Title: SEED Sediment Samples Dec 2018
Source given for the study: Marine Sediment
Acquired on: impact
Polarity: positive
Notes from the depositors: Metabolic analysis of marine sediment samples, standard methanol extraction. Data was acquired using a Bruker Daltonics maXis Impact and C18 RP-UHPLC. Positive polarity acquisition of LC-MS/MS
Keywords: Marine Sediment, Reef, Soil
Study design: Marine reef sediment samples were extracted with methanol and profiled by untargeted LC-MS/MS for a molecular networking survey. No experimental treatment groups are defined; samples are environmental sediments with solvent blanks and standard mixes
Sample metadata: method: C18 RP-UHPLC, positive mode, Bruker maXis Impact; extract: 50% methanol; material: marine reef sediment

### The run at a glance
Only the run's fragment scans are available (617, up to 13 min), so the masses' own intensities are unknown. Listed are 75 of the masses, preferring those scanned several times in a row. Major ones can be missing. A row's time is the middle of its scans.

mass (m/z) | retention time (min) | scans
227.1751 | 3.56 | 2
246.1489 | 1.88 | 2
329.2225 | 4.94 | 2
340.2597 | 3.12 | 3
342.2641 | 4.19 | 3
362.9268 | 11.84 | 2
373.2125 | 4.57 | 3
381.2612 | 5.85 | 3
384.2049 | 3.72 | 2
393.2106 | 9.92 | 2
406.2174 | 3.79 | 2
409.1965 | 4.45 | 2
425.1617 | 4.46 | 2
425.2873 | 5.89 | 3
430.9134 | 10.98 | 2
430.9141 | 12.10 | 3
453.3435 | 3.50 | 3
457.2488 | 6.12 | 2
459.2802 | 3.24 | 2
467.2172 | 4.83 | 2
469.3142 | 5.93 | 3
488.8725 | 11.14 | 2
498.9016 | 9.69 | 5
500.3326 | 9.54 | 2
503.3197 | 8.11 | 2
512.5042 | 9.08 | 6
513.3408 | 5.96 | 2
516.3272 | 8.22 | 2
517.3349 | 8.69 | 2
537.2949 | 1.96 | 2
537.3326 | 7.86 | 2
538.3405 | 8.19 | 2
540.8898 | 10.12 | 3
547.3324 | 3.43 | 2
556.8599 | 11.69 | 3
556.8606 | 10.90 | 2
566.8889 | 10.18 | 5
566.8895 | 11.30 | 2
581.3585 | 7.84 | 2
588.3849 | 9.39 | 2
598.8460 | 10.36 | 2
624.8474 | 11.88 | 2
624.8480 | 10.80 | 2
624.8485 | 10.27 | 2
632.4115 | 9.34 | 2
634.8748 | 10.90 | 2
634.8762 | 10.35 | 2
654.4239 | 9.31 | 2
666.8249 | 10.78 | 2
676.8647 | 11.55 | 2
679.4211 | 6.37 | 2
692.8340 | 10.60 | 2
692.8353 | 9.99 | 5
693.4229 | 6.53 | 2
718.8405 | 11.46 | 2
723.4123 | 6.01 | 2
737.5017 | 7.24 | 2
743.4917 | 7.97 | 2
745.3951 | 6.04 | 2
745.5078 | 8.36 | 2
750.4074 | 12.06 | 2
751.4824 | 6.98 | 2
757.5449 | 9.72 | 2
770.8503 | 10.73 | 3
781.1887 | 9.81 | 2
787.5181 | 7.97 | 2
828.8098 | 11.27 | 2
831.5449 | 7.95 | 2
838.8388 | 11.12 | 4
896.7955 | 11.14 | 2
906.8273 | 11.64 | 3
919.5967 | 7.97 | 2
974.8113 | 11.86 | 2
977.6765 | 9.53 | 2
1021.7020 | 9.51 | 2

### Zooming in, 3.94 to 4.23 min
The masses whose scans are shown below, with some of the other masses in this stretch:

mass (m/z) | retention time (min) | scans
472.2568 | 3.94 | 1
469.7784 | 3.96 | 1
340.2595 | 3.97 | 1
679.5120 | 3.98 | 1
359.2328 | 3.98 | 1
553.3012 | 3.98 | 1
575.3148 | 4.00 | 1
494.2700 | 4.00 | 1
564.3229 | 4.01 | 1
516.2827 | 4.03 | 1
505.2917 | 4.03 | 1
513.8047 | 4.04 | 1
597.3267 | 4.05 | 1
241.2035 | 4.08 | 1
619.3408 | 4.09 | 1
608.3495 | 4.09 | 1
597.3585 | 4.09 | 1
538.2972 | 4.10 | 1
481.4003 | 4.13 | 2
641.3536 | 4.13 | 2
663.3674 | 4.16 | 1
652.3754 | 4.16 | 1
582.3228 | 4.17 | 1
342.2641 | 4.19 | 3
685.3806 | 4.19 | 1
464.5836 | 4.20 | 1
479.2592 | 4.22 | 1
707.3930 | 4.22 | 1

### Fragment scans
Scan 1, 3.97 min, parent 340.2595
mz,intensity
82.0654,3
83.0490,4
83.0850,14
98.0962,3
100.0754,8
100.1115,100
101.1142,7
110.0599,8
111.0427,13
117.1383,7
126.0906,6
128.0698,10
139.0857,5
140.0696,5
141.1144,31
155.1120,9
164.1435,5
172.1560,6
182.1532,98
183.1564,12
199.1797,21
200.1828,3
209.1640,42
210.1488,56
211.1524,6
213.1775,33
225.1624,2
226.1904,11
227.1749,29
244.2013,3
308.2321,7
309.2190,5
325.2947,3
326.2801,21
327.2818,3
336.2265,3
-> Tentative composition C18H34N3O3+.
Fragment ions:
- 308.2321 = C17H30N3O2+ loss of CH4O
- 227.1749 = C12H23N2O2+ loss of C6H11NO
- 226.1904 = C12H24N3O+ loss of C6H10O2
- 210.1488 = C12H20NO2+ loss of C6H14N2O
- 209.1640 = C12H21N2O+ loss of C6H13NO2
- 199.1797 = C11H23N2O+ loss of C7H11NO2
- 182.1532 = C11H20NO+ loss of C7H14N2O2
- 164.1435 = C11H18N+ loss of C7H16N2O3
- 140.0696 = C7H10NO2+
- 139.0857 = C7H11N2O+
- 128.0698 = C6H10NO2+
- 126.0906 = C7H12NO+
- 117.1383 = C6H17N2+
- 111.0427 = C4H5N3O+•
- 110.0599 = C6H8NO+
- 100.1115 = C6H14N+
- 100.0754 = C5H10NO+
- 83.0850 = C6H11+
Ranked candidates for C18H33N3O3 [M+H]+:
- O=C1CCCCCNC(=O)CCCCC(=O)NCCCCCCN1 (in silico) (23%)
- none of these (77%)

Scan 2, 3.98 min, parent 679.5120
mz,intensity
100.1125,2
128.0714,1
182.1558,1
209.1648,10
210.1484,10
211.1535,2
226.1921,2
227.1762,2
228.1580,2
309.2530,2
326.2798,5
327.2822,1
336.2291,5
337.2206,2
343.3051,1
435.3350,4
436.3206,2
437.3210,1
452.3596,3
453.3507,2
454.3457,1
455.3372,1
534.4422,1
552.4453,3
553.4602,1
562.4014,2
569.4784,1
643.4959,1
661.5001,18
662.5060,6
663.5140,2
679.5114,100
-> [M+H]+ of C36H66N6O6; best candidate, uncertain: O=C1CCCCC(=O)NCCCCCCNC(=O)CCCCC(=O)NCCCCCCNC(=O)CCCCC(=O)NCCCCCCN1.
Fragment ions:
- 679.5114 = precursor
- 661.5001 = C36H65N6O5+ loss of H2O
- 452.3596 = C24H46N5O3+
- 435.3350 = C26H45NO4+•
- 343.3051 = C18H39N4O2+
- 336.2291 = C20H32O4+•
- 326.2798 = C18H36N3O2+
- 309.2530 = C18H33N2O2+
- 210.1484 = C12H20NO2+
- 209.1648 = C12H21N2O+
- 100.1125 = C6H14N+
Ranked candidates for C36H66N6O6 [M+H]+:
- O=C1CCCCC(=O)NCCCCCCNC(=O)CCCCC(=O)NCCCCCCNC(=O)CCCCC(=O)NCCCCCCN1 (60%)
- none of these (40%)

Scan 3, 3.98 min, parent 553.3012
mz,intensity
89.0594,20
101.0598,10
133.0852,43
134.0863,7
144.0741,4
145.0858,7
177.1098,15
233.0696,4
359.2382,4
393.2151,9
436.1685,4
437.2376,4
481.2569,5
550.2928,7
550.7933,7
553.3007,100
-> Small ions: 145.0858 C7H13O3+, 101.0598 C5H9O2+, 89.0594 C4H9O2+. Possible markers: 89.0594 (polyethylene glycol unit). Formula: undetermined. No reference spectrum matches.

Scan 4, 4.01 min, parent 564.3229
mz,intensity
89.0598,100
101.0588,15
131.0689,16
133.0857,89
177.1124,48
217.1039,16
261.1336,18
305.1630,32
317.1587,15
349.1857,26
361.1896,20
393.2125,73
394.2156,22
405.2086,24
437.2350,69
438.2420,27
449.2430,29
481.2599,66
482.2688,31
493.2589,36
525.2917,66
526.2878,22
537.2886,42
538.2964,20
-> Tentative composition C27H50NO9S+. The call may need more than this one scan.
Fragment ions:
- 482.2688 = C26H42O6S+•
- 481.2599 = C26H41O6S+
- 438.2420 = C24H38O5S+•
- 437.2350 = C24H37O5S+
- 393.2125 = C18H33O9+ loss of C9H17NS
- 349.1857 = C16H29O8+
- 317.1587 = C15H25O7+
- 261.1336 = C12H21O6+
- 217.1039 = C14H17S+
- 177.1124 = C8H17O4+
- 133.0857 = C6H13O3+
- 101.0588 = C5H9O2+
- 89.0598 = C4H9O2+

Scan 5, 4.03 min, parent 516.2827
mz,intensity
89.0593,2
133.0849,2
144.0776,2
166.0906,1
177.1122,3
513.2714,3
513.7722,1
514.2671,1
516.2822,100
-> Tentative composition C22H46NO10S+. A better scan would help confirm this.
Fragment ions:
- 516.2822 = precursor
- 177.1122 = C8H17O4+
- 133.0849 = C6H13O3+
- 89.0593 = C4H9O2+

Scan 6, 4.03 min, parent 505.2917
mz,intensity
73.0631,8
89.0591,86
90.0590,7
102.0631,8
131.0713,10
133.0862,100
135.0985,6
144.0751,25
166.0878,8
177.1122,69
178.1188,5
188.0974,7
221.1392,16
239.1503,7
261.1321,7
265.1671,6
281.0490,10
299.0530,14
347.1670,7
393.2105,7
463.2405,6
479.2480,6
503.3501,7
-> Small ions: 133.0862 C6H13O3+, 89.0591 C4H9O2+. Possible markers: 133.0862 (polyethylene glycol unit), 89.0591 (polyethylene glycol unit). Formula: undetermined. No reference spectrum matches.

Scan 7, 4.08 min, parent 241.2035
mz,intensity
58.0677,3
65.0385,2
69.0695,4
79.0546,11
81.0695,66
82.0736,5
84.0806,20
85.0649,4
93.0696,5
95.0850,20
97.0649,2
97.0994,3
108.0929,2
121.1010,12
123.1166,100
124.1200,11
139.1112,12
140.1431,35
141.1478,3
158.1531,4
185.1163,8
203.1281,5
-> Small ions: 140.1431 C9H18N+, 84.0806 C5H10N+. Possible markers: 84.0806 (lysine or pipecolate immonium). Formula: undetermined. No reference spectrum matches.

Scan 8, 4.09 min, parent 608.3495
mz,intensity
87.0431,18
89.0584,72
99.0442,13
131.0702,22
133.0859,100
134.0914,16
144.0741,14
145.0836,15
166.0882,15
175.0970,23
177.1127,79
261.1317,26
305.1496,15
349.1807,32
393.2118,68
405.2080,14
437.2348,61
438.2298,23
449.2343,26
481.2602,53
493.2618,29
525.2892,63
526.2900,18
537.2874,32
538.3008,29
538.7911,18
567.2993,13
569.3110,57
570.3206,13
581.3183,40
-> Small ions: 133.0859 C6H13O3+, 131.0702 C6H11O3+, 99.0442 C5H7O2+. Possible markers: 133.0859 (polyethylene glycol unit). Formula: undetermined. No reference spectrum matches.

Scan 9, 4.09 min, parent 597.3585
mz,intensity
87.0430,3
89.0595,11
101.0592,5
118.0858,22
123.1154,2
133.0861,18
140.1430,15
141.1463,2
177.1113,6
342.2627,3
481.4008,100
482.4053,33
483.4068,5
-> Small ions: 140.1430 C9H18N+, 133.0861 C6H13O3+, 118.0858 C5H12NO2+, 101.0592 C5H9O2+, 89.0595 C4H9O2+. Possible markers: 133.0861 (polyethylene glycol unit). Formula: undetermined. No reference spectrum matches.

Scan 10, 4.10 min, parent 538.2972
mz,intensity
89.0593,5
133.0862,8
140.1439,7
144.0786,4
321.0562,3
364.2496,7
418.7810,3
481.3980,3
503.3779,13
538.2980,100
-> Small ions: 133.0862 C6H13O3+, 89.0593 C4H9O2+. Possible markers: 133.0862 (polyethylene glycol unit), 89.0593 (polyethylene glycol unit). Formula: undetermined. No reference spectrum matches.

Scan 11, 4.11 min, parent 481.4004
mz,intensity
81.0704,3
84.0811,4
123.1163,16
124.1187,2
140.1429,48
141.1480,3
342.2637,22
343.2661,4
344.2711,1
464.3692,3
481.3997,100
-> [M+H]+ of C28H52N2O4. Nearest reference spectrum Bis(2,2,6,6-tetramethyl-4-piperidyl)sebacate, CC1(C)CC(OC(=O)CCCCCCCCC(=O)OC2CC(C)(C)NC(C)(C)C2)CC(C)(C)N1; the fit is partial, so an isomer is as likely.
Fragment ions:
- 481.3997 = precursor
- 342.2637 = C19H36NO4+ loss of C9H17N
- 140.1429 = C9H18N+
- 123.1163 = C9H15+
- 84.0811 = C5H10N+
- 81.0704 = C6H9+

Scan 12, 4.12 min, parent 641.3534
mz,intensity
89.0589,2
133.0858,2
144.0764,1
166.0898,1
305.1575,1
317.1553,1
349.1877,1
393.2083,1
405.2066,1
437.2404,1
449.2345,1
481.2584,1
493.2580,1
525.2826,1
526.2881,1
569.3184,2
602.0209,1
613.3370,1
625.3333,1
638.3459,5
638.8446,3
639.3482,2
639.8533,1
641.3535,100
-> Small ions: 144.0764 C5H10N3O2+, 133.0858 C6H13O3+. Possible markers: 133.0858 (polyethylene glycol unit). Formula: undetermined. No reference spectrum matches.

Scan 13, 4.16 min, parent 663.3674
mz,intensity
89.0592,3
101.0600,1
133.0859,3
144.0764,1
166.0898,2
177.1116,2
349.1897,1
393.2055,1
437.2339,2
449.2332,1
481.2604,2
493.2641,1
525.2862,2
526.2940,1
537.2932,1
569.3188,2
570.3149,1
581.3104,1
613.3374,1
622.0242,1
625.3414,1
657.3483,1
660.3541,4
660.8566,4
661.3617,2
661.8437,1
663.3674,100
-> Small ions: 144.0764 C5H10N3O2+, 133.0859 C6H13O3+, 101.0600 C5H9O2+, 89.0592 C4H9O2+. Possible markers: 133.0859 (polyethylene glycol unit), 89.0592 (polyethylene glycol unit). Formula: undetermined. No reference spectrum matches.

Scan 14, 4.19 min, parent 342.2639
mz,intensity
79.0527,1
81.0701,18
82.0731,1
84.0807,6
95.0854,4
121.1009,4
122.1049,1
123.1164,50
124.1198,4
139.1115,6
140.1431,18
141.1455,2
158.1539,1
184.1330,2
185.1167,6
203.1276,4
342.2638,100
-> Composition C19H36NO4+; not identified further.
Fragment ions:
- 342.2638 = precursor
- 203.1276 = C10H19O4+ loss of C9H17N
- 185.1167 = C10H17O3+ loss of C9H19NO
- 140.1431 = C9H18N+
- 139.1115 = C9H15O+
- 123.1164 = C9H15+
- 121.1009 = C9H13+
- 95.0854 = C7H11+
- 84.0807 = C5H10N+
- 81.0701 = C6H9+

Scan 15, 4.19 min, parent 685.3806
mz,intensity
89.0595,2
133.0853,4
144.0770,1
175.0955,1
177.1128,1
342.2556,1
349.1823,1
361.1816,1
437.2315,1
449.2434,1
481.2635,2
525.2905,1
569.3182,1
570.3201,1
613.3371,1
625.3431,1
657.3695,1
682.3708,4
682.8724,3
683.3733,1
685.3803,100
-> Small ions: 144.0770 C5H10N3O2+, 89.0595 C4H9O2+. Possible markers: 89.0595 (polyethylene glycol unit). Formula: undetermined. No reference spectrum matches.

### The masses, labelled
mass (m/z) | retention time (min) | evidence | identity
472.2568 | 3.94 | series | probably an ethoxylated polymer, one of a series 44.026 Da apart in neutral mass
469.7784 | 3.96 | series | probably an ethoxylated polymer, one of a series 44.026 Da apart in neutral mass
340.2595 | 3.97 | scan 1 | tentatively C18H34N3O3+
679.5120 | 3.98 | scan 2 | tentatively O=C1CCCCC(=O)NCCCCCCNC(=O)CCCCC(=O)NCCCCCCNC(=O)CCCCC(=O)NCCCCCCN1, C36H66N6O6 [M+H]+, usually a lab contaminant
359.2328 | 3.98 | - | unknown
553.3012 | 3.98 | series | probably an ethoxylated polymer, one of a series 44.026 Da apart in neutral mass
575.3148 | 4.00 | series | probably an ethoxylated polymer, one of a series 44.026 Da apart in neutral mass
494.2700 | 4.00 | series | probably an ethoxylated polymer, one of a series 44.026 Da apart in neutral mass
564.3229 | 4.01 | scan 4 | tentatively C27H50NO9S+
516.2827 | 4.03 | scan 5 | tentatively C22H46NO10S+, in a PEG-type series, so probably a contaminant
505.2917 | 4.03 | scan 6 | unknown
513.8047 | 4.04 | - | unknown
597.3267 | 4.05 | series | probably an ethoxylated polymer, one of a series 44.026 Da apart in neutral mass
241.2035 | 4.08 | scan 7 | unknown
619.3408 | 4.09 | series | probably an ethoxylated polymer, one of a series 44.026 Da apart in neutral mass
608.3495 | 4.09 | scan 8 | unknown
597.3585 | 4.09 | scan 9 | unknown
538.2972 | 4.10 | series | probably an ethoxylated polymer, one of a series 44.026 Da apart in neutral mass
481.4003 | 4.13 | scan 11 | tentatively Bis(2,2,6,6-tetramethyl-4-piperidyl)sebacate or an isomer, C28H52N2O4 [M+H]+, usually a lab contaminant
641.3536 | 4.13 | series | probably an ethoxylated polymer, one of a series 44.026 Da apart in neutral mass
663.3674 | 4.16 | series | probably an ethoxylated polymer, one of a series 44.026 Da apart in neutral mass
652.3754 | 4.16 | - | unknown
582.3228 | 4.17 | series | probably an ethoxylated polymer, one of a series 44.026 Da apart in neutral mass
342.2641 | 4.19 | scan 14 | C19H36NO4+
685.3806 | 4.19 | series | probably an ethoxylated polymer, one of a series 44.026 Da apart in neutral mass
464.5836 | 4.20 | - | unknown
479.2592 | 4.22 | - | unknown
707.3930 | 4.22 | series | probably an ethoxylated polymer, one of a series 44.026 Da apart in neutral mass